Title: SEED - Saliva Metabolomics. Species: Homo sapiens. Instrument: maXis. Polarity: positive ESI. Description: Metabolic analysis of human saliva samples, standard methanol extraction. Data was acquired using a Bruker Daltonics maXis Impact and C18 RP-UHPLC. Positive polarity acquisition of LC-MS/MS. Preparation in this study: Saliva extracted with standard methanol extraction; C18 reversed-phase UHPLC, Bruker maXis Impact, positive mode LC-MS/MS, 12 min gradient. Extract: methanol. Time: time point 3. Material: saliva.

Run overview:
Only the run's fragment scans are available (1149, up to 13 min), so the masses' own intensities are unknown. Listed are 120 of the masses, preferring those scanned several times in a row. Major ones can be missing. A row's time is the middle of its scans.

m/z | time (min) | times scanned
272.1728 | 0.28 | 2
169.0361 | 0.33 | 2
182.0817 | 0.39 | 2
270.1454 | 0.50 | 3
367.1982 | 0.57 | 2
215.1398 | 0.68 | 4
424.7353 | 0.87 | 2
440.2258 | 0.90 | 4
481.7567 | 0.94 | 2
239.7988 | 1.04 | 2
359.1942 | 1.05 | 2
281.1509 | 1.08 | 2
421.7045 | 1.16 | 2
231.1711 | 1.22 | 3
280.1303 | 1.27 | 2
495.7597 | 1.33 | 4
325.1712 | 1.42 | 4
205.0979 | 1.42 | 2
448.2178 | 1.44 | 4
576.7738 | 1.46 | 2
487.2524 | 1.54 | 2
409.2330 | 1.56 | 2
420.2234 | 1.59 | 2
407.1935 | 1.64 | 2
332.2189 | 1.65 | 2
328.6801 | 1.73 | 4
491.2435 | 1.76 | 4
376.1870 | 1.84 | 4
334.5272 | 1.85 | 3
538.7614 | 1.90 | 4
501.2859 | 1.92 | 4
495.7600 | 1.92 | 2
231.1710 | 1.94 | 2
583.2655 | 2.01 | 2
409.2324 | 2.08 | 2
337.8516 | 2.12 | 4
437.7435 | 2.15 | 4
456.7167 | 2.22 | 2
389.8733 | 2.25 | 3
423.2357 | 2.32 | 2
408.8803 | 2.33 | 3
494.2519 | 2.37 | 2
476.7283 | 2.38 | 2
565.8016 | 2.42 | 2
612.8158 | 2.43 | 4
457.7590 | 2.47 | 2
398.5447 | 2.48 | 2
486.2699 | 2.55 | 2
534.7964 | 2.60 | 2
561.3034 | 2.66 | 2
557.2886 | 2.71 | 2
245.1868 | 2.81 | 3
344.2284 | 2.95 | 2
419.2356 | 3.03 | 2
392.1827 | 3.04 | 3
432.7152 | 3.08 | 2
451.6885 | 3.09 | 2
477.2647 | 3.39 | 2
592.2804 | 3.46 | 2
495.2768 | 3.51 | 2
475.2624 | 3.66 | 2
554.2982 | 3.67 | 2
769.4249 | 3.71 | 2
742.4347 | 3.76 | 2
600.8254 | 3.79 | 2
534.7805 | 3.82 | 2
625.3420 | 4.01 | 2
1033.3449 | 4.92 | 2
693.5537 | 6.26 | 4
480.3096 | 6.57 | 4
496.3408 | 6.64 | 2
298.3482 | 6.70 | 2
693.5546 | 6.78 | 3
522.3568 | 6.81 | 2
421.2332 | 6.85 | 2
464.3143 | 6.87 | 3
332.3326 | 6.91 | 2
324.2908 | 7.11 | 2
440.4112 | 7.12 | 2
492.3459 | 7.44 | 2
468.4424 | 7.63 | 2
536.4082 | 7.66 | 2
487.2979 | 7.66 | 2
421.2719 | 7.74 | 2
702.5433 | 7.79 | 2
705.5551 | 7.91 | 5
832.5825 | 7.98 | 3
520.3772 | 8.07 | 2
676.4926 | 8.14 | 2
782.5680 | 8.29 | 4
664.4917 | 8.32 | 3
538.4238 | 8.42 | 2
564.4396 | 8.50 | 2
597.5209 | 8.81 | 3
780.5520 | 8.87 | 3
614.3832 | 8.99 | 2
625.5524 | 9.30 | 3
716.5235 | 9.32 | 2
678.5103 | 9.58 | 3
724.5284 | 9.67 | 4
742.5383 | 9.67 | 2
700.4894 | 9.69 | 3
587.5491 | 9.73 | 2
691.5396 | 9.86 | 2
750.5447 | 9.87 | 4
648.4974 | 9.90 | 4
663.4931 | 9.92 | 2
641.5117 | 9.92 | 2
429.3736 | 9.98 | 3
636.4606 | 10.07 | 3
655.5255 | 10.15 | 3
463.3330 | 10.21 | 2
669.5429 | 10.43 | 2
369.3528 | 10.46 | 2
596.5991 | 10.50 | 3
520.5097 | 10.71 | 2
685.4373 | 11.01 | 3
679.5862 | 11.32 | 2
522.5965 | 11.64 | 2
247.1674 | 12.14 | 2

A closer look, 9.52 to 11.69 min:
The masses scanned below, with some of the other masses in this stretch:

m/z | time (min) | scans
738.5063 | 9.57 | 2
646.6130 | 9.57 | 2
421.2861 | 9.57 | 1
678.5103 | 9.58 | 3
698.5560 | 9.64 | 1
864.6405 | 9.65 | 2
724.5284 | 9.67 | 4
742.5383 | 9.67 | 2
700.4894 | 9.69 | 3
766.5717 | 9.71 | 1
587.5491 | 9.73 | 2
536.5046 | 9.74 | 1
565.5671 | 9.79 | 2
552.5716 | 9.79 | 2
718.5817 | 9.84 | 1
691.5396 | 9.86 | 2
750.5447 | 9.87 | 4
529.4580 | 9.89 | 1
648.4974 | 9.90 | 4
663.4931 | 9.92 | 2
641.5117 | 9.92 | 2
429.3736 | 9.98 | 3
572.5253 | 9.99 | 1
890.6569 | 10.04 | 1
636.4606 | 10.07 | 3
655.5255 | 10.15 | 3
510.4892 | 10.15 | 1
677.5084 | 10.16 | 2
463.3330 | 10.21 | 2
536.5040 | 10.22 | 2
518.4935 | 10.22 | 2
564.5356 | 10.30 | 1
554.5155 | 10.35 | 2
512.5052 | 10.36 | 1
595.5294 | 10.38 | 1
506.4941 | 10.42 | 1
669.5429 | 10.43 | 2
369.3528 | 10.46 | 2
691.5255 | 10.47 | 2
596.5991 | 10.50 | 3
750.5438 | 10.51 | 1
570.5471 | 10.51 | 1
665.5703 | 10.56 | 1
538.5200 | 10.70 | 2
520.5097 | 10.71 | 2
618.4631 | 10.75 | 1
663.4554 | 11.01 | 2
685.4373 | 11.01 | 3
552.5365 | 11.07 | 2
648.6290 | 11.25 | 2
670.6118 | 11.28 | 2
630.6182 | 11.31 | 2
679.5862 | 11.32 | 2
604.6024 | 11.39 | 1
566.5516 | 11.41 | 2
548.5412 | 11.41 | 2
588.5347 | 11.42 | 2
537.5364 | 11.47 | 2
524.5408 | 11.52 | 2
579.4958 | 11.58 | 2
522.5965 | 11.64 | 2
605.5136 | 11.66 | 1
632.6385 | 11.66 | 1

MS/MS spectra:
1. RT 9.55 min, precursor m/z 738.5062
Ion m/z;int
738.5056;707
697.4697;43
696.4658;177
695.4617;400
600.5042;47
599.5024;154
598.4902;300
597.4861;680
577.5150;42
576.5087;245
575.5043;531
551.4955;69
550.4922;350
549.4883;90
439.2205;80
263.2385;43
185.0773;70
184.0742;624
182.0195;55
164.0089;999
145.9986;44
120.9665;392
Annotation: The ion is C39H74NNaO8P+. (p = 0.98).
Peaks: m/z 145.9986 C2H6NNaO3P+ | m/z 164.0089 C2H8NNaO4P+ | m/z 182.0195 C2H10NNaO5P+ | m/z 263.2385 C18H31O+ | m/z 597.4861 C37H66NaO4+ | m/z 599.5024 C37H68NaO4+ | m/z 738.5056 precursor

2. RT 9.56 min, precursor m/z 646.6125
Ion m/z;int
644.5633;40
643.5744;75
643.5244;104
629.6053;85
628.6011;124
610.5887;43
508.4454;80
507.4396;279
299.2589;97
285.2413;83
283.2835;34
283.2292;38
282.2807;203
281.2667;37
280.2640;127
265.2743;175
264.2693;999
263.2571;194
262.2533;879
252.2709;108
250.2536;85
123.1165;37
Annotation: [M+H]+ of Cer 42:3;O2, C42H79NO3 (rule-based lipid annotation).
Peaks: m/z 250.2536 C17H32N+ | m/z 252.2709 C17H34N+ | m/z 262.2533 C18H32N+ | m/z 264.2693 C18H34N+ | m/z 280.2640 C18H34NO+ | m/z 282.2807 C18H36NO+ | m/z 299.2589 C18H35O3+

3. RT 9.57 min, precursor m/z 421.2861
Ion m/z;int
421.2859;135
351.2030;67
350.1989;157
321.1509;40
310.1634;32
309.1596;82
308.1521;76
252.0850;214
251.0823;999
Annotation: C27H37N2O2+; most likely C27H36N2O2 as [M+H]+. No structure assigned. This scan alone may not settle the call. (p = 0.93).
Peaks: m/z 251.0823 C15H11N2O2+ | m/z 350.1989 C22H26N2O2+• | m/z 421.2859 precursor
Ranked candidates for C27H36N2O2 [M+H]+: CCCCCCCCNc1ccc(NCCCCC)c2c1C(=O)c1ccccc1C2=O (in silico) (0.11) | 1-(2-ethylhexylamino)-4-(pentylamino)anthracene-9,10-dione, CCCCCNc1ccc(NCC(CC)CCCC)c2c1C(=O)c1ccccc1C2=O (0.08) | none of these (0.81)

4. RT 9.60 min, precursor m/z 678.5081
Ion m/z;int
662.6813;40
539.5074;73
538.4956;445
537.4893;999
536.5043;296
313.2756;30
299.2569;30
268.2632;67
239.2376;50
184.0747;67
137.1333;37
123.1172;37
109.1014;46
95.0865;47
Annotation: The ion is C36H73NO8P+. (p = 1.00).
Peaks: m/z 95.0865 C7H11+ | m/z 109.1014 C8H13+ | m/z 184.0747 C5H15NO4P+ | m/z 239.2376 C16H31O+ | m/z 536.5043 C34H66NO3+ | m/z 537.4893 C34H65O4+ | m/z 539.5074 C34H67O4+

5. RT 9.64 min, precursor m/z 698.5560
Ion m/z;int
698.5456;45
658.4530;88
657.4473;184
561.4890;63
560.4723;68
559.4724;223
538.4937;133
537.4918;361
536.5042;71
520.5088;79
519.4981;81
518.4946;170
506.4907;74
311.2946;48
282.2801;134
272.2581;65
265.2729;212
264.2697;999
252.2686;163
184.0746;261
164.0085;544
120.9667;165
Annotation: The fragments point to hexosylceramide: HexCer 18:1;O2/16:1, C40H75NO8, [M+H]+. Double-bond positions are not determined.
Peaks: m/z 252.2686 C17H34N+ | m/z 264.2697 C18H34N+ | m/z 282.2801 C18H36NO+ | m/z 311.2946 C20H39O2+ | m/z 518.4946 C34H64NO2+ | m/z 520.5088 C34H66NO2+ | m/z 536.5042 C34H66NO3+ | m/z 537.4918 C34H65O4+ | m/z 561.4890 C36H65O4+

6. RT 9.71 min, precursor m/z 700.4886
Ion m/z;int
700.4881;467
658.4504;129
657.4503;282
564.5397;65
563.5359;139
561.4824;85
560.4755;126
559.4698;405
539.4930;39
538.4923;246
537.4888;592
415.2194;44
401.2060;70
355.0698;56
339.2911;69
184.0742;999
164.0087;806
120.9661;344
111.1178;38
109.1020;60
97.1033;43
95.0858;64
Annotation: The ion is C36H72NNaO8P+. (p = 0.99). Likely class: Glycerophospholipids.
Peaks: m/z 95.0858 C7H11+ | m/z 109.1020 C8H13+ | m/z 164.0087 C2H8NNaO4P+ | m/z 339.2911 C21H39O3+ | m/z 559.4698 C34H64NaO4+ | m/z 657.4503 C34H67NaO8P+ (loss of C2H5N) | m/z 700.4881 precursor

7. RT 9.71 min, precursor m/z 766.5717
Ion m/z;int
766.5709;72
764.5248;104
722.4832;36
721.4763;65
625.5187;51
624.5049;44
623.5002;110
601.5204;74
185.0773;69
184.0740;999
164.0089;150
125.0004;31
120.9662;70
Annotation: Ion formula probably C44H81NO7P+. (p = 0.77).
Peaks: m/z 184.0740 C5H15NO4P+ | m/z 601.5204 C39H69O4+ | m/z 625.5187 C34H74O7P+ | m/z 766.5709 precursor

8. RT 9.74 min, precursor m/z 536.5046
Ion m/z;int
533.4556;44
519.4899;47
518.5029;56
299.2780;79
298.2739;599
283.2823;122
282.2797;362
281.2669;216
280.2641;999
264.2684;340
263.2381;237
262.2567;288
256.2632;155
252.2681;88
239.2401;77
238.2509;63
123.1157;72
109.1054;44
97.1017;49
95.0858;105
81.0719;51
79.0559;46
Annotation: ceramide; Cer 18:1;O2/16:1; C34H65NO3; [M+H]+.
Peaks: m/z 95.0858 C7H11+ | m/z 97.1017 C7H13+ | m/z 263.2381 C18H31O+ | m/z 280.2641 C18H34NO+ | m/z 282.2797 C18H36NO+

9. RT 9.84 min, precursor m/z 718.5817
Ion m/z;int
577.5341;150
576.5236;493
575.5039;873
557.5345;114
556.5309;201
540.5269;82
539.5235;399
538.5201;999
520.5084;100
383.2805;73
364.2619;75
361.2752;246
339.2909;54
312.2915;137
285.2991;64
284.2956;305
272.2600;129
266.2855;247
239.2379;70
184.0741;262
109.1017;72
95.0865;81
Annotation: C40H80NO9+; most likely C40H79NO9 as [M+H]+. No structure assigned. (p = 0.94).
Peaks: m/z 95.0865 C7H11+ | m/z 109.1017 C8H13+ | m/z 239.2379 C16H31O+ | m/z 266.2855 C18H36N+ | m/z 272.2600 C16H34NO2+ | m/z 284.2956 C18H38NO+ | m/z 312.2915 C19H38NO2+ | m/z 339.2909 C21H39O3+ | m/z 361.2752 C23H37O3+ | m/z 383.2805 C22H39O5+ | m/z 538.5201 C34H68NO3+ | m/z 556.5309 C34H70NO4+ | m/z 557.5345 C38H69O2+ | m/z 575.5039 C37H67O4+ | m/z 576.5236 C33H70NO6+

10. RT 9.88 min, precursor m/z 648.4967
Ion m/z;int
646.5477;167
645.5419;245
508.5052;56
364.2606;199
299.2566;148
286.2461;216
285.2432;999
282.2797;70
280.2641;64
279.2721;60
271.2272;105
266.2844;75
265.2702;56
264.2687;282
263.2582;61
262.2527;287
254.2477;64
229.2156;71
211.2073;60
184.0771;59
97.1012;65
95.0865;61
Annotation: By mass alone: 97.1012 C7H13+, 95.0865 C7H11+.

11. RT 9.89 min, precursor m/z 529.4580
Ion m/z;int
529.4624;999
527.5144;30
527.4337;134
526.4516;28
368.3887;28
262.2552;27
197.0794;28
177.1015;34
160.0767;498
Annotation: Ranked ion formulas (unconfirmed): C30H61N2O5+, score 0.26.

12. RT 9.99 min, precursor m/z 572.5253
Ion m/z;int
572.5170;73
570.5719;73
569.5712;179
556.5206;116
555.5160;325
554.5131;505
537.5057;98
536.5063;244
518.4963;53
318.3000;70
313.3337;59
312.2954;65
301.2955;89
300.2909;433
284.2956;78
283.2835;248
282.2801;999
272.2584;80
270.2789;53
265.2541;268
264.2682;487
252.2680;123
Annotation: The ion is C34H70NO5+. This scan alone may not settle the call.

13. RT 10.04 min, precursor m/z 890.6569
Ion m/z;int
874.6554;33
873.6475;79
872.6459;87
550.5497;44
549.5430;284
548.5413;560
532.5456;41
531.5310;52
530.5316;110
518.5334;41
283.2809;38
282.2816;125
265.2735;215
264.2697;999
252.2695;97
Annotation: C48H92NO13+; most likely C48H91NO13 as [M+H]+. No structure assigned. (p = 0.99).
Peaks: m/z 252.2695 C17H34N+ | m/z 264.2697 C18H34N+ | m/z 282.2816 C18H36NO+ | m/z 518.5334 C35H68NO+ | m/z 530.5316 C36H68NO+ | m/z 532.5456 C36H70NO+ | m/z 548.5413 C36H70NO2+ | m/z 872.6459 C48H90NO12+ (loss of H2O)

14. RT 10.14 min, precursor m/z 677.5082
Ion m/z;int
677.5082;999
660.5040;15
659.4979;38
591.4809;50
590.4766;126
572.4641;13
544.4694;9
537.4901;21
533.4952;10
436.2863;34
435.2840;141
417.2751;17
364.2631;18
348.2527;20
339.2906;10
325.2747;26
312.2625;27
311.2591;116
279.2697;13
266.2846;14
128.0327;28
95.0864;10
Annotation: C37H70N2NaO7+; most likely C37H70N2O7 as [M+Na]+. No structure assigned. (p = 0.98).
Peaks: m/z 95.0864 C7H11+ | m/z 128.0327 C3H7NNaO3+ | m/z 266.2846 C18H36N+ | m/z 279.2697 C19H35O+ | m/z 311.2591 C19H35O3+ | m/z 325.2747 C20H37O3+ | m/z 339.2906 C21H39O3+ | m/z 348.2527 C19H35NNaO3+ | m/z 417.2751 C22H38N2NaO4+ | m/z 435.2840 C22H40N2NaO5+ | m/z 590.4766 C34H65NNaO5+ (loss of C3H5NO2) | m/z 659.4979 C37H68N2NaO6+ (loss of H2O) | m/z 677.5082 precursor
Ranked candidates for C37H70N2O7 [M+Na]+: CC(C)CCCCCCCCCCCC(=O)OC(CCCCCCCCCCCC(C)C)CC(=O)NCC(=O)NC(CO)C(=O)O (0.45) | NAGlySer 15:0/17:0, CCCCCCCCCCCCCCC(=O)OC(CCCCCCCC)CCCCCCCC(=O)NCC(=O)NC(CO)C(=O)O (0.13) | CCCC(C)CCCCCCCCCC(CC(=O)NCC(=O)NC(CO)C(=O)O)OC(=O)CCCCCCCCCCCC(C)C (0.04) | none of these (0.38)

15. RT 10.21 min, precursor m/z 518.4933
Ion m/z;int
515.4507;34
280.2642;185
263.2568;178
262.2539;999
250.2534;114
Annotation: C34H64NO2+; most likely C34H65NO3 as [M+H-H2O]+. No structure assigned. (p = 0.98). Likely class: Sphingolipids.
Peaks: m/z 250.2534 C17H32N+ | m/z 262.2539 C18H32N+ | m/z 280.2642 C18H34NO+

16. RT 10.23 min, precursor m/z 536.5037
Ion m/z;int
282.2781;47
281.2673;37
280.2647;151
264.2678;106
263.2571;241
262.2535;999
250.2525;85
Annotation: Appears at about the same time as scan 15, and together they fit one molecule, C34H65NO3, as [M+H-H2O]+ there and [M+H]+ here. A weak lead: Cer 34:2;O2, C34H65NO3, [M+H]+. This ion alone may not settle the call. (p = 0.56).
Peaks: m/z 262.2535 C18H32N+ | m/z 280.2647 C18H34NO+

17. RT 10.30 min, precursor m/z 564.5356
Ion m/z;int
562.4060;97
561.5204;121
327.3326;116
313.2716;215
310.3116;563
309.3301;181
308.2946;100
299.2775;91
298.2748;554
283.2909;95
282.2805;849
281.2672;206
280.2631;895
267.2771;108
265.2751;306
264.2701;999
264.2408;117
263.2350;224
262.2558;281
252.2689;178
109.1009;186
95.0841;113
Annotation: Fragments are those of a ceramide. Mass fits Cer 18:1;O2/18:1, C36H69NO3, as [M+H]+.
Peaks: m/z 109.1009 C8H13+ | m/z 252.2689 C17H34N+ | m/z 264.2701 C18H34N+ | m/z 282.2805 C18H36NO+ | m/z 298.2748 C18H36NO2+ | m/z 310.3116 C20H40NO+

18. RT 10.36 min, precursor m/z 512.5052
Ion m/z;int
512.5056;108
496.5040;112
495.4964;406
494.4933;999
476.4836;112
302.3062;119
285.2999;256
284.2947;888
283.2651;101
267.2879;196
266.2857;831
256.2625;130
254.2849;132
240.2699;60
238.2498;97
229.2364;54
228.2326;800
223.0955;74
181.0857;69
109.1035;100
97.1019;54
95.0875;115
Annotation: Tentative: Cer 32:0;O2 (C32H65NO3, [M+H]+).
Peaks: m/z 97.1019 C7H13+ | m/z 228.2326 C14H30NO+ | m/z 254.2849 C17H36N+ | m/z 266.2857 C18H36N+ | m/z 284.2947 C18H38NO+ | m/z 302.3062 C18H40NO2+ | m/z 476.4836 C32H62NO+ (loss of 2 H2O) | m/z 494.4933 C32H64NO2+ (loss of H2O) | m/z 512.5056 precursor

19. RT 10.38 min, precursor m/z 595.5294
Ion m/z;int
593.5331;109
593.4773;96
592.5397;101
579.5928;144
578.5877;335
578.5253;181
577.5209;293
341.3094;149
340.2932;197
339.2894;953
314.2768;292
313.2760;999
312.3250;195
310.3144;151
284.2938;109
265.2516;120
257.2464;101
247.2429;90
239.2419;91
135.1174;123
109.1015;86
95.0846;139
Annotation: Ion formula probably C37H71O5+.
Peaks: m/z 109.1015 C8H13+ | m/z 135.1174 C10H15+ | m/z 247.2429 C18H31+ | m/z 313.2760 C19H37O3+ | m/z 339.2894 C21H39O3+ | m/z 577.5209 C37H69O4+ (loss of H2O)

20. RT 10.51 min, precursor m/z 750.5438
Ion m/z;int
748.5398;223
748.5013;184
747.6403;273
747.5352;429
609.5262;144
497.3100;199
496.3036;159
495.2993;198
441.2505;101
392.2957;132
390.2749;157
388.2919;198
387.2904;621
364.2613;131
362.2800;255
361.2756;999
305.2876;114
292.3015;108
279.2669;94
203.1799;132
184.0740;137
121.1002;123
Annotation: The ion is C43H77NO7P+.

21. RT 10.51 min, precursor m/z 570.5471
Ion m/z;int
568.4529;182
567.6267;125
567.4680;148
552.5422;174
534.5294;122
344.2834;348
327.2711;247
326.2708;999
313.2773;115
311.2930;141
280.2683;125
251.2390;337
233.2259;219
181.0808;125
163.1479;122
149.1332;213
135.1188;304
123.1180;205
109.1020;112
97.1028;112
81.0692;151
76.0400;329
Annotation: Ion formula probably C35H72NO4+. Some main peaks are unassigned, so the spectrum may be mixed.

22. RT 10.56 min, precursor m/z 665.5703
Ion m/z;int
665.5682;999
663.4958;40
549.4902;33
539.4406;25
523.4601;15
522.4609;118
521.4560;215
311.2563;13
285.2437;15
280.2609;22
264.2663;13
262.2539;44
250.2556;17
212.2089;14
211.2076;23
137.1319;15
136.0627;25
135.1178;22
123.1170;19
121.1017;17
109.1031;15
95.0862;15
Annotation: By mass alone: 135.1178 C10H15+, 123.1170 C9H15+, 121.1017 C9H13+, 95.0862 C7H11+.

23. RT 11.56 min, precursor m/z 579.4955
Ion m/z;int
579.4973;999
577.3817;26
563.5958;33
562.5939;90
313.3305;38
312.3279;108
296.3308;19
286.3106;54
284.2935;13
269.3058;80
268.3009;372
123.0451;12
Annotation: Ranked ion formulas (unconfirmed): C31H67N2O7+, score 0.13.

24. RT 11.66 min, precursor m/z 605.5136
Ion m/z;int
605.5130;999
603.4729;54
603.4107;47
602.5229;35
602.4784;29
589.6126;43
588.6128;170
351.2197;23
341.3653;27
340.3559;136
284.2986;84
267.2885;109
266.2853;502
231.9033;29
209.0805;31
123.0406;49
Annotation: Likely inorganic or metal-containing ion. This scan alone may not settle the call. (p = 0.77)

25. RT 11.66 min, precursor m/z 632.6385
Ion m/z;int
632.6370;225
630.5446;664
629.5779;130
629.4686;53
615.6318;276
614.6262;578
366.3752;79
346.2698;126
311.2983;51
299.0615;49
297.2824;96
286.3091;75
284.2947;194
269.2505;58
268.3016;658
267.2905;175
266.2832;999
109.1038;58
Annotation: Ion formula probably C42H82NO2+. This scan alone may not settle the call.

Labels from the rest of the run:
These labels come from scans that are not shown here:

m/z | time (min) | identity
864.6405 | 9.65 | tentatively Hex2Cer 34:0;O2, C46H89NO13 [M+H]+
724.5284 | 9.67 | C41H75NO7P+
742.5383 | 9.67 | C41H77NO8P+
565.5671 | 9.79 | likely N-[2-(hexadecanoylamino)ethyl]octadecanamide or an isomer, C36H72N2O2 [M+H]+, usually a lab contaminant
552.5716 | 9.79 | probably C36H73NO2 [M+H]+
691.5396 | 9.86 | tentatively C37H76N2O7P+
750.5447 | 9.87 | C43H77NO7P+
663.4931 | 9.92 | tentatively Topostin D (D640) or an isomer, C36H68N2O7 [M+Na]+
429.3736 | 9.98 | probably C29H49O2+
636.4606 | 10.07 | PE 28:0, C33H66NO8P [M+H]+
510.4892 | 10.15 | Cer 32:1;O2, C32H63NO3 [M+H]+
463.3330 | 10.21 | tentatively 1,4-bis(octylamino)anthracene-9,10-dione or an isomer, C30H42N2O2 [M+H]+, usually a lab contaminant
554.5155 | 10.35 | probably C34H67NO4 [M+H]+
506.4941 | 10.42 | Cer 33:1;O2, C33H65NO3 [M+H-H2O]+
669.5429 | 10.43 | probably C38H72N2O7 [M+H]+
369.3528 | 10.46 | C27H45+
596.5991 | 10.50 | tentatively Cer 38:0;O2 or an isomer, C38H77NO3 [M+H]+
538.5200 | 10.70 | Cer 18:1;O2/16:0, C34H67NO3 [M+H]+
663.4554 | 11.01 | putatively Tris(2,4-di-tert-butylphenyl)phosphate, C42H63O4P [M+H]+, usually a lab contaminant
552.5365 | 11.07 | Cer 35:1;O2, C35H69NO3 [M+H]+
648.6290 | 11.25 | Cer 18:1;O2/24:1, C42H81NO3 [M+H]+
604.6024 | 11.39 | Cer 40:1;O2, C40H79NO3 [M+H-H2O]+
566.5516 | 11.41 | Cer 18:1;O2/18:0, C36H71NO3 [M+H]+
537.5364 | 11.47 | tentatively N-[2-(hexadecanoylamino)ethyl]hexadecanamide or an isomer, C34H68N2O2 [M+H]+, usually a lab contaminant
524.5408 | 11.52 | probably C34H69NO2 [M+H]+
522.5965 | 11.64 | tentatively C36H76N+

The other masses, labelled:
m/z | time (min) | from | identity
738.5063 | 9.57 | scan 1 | C39H74NNaO8P+
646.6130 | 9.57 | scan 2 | Cer 42:3;O2, C42H79NO3 [M+H]+
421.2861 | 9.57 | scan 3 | probably C27H36N2O2 [M+H]+
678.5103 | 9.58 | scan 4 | C36H73NO8P+
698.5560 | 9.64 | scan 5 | HexCer 18:1;O2/16:1, C40H75NO8 [M+H]+
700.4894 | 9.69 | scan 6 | C36H72NNaO8P+
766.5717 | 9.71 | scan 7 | tentatively C44H81NO7P+
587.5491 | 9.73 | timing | probably [M+Na]+ of the molecule that gives 565.5671 (likely N-[2-(hexadecanoylamino)ethyl]octadecanamide or an isomer), usually a lab contaminant
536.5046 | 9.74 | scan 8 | Cer 18:1;O2/16:1, C34H65NO3 [M+H]+
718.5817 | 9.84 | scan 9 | probably C40H79NO9 [M+H]+
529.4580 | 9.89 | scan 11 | unknown
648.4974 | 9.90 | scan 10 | unknown
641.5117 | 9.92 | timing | probably [M+H]+ of the molecule that gives 663.4931 (tentatively Topostin D (D640) or an isomer)
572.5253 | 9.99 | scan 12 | probably C34H70NO5+
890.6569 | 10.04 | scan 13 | probably C48H91NO13 [M+H]+
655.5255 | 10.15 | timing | probably [M+H]+ of the molecule that gives 677.5084 (C37H70N2O7)
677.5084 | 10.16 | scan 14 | probably C37H70N2O7 [M+Na]+
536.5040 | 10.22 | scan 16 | tentatively Cer 34:2;O2, C34H65NO3 [M+H]+
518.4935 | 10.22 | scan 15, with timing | probably [M+H-H2O]+ of the molecule that gives 536.5040 (tentatively Cer 34:2;O2)
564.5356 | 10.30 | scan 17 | Cer 18:1;O2/18:1, C36H69NO3 [M+H]+
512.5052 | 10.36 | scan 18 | tentatively Cer 32:0;O2 or an isomer, C32H65NO3 [M+H]+
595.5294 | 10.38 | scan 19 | tentatively C37H71O5+
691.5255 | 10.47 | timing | probably [M+Na]+ of the molecule that gives 669.5429 (C38H72N2O7)
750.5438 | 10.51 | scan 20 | probably C43H77NO7P+
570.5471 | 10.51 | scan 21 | tentatively C35H72NO4+ (the spectrum may be mixed)
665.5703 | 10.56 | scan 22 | unknown
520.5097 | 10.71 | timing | probably [M+H-H2O]+ of the molecule that gives 538.5200 (Cer 18:1;O2/16:0)
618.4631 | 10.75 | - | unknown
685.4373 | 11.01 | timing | probably [M+Na]+ of the molecule that gives 663.4554 (putatively Tris(2,4-di-tert-butylphenyl)phosphate), usually a lab contaminant
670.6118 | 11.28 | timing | probably [M+Na]+ of the molecule that gives 648.6290 (Cer 18:1;O2/24:1)
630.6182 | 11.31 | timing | probably [M+H-H2O]+ of the molecule that gives 648.6290 (Cer 18:1;O2/24:1)
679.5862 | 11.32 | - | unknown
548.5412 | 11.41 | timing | probably [M+H-H2O]+ of the molecule that gives 566.5516 (Cer 18:1;O2/18:0)
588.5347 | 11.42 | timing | probably [M+Na]+ of the molecule that gives 566.5516 (Cer 18:1;O2/18:0)
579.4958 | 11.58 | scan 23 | unknown
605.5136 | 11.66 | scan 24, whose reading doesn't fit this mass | unknown
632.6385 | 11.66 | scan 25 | tentatively C42H82NO2+

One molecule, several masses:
- At 9.79 min, 2 masses probably come from one molecule, likely N-[2-(hexadecanoylamino)ethyl]octadecanamide or an isomer (C36H72N2O2), usually a lab contaminant: 565.5671 [M+H]+ and 587.5491 [M+Na]+.
- At 9.92 min, 2 masses probably come from one molecule, tentatively Topostin D (D640) or an isomer (C36H68N2O7): 663.4931 [M+Na]+ and 641.5117 [M+H]+.
- At 10.16 min, 2 masses probably come from one molecule, C37H70N2O7: 677.5084 [M+Na]+ and 655.5255 [M+H]+.
- At 10.22 min, 2 masses probably come from one molecule, tentatively Cer 34:2;O2 (C34H65NO3): 536.5040 [M+H]+ and 518.4935 [M+H-H2O]+.
- At 10.43 min, 2 masses probably come from one molecule, C38H72N2O7: 669.5429 [M+H]+ and 691.5255 [M+Na]+.
- At 10.70 min, 2 masses probably come from one molecule, Cer 18:1;O2/16:0 (C34H67NO3): 538.5200 [M+H]+ and 520.5097 [M+H-H2O]+.
- At 11.01 min, 2 masses probably come from one molecule, putatively Tris(2,4-di-tert-butylphenyl)phosphate (C42H63O4P), usually a lab contaminant: 663.4554 [M+H]+ and 685.4373 [M+Na]+.
- At 11.25 min, 3 masses probably come from one molecule, Cer 18:1;O2/24:1 (C42H81NO3): 648.6290 [M+H]+, 670.6118 [M+Na]+ and 630.6182 [M+H-H2O]+.
- At 11.41 min, 3 masses probably come from one molecule, Cer 18:1;O2/18:0 (C36H71NO3): 566.5516 [M+H]+, 588.5347 [M+Na]+ and 548.5412 [M+H-H2O]+.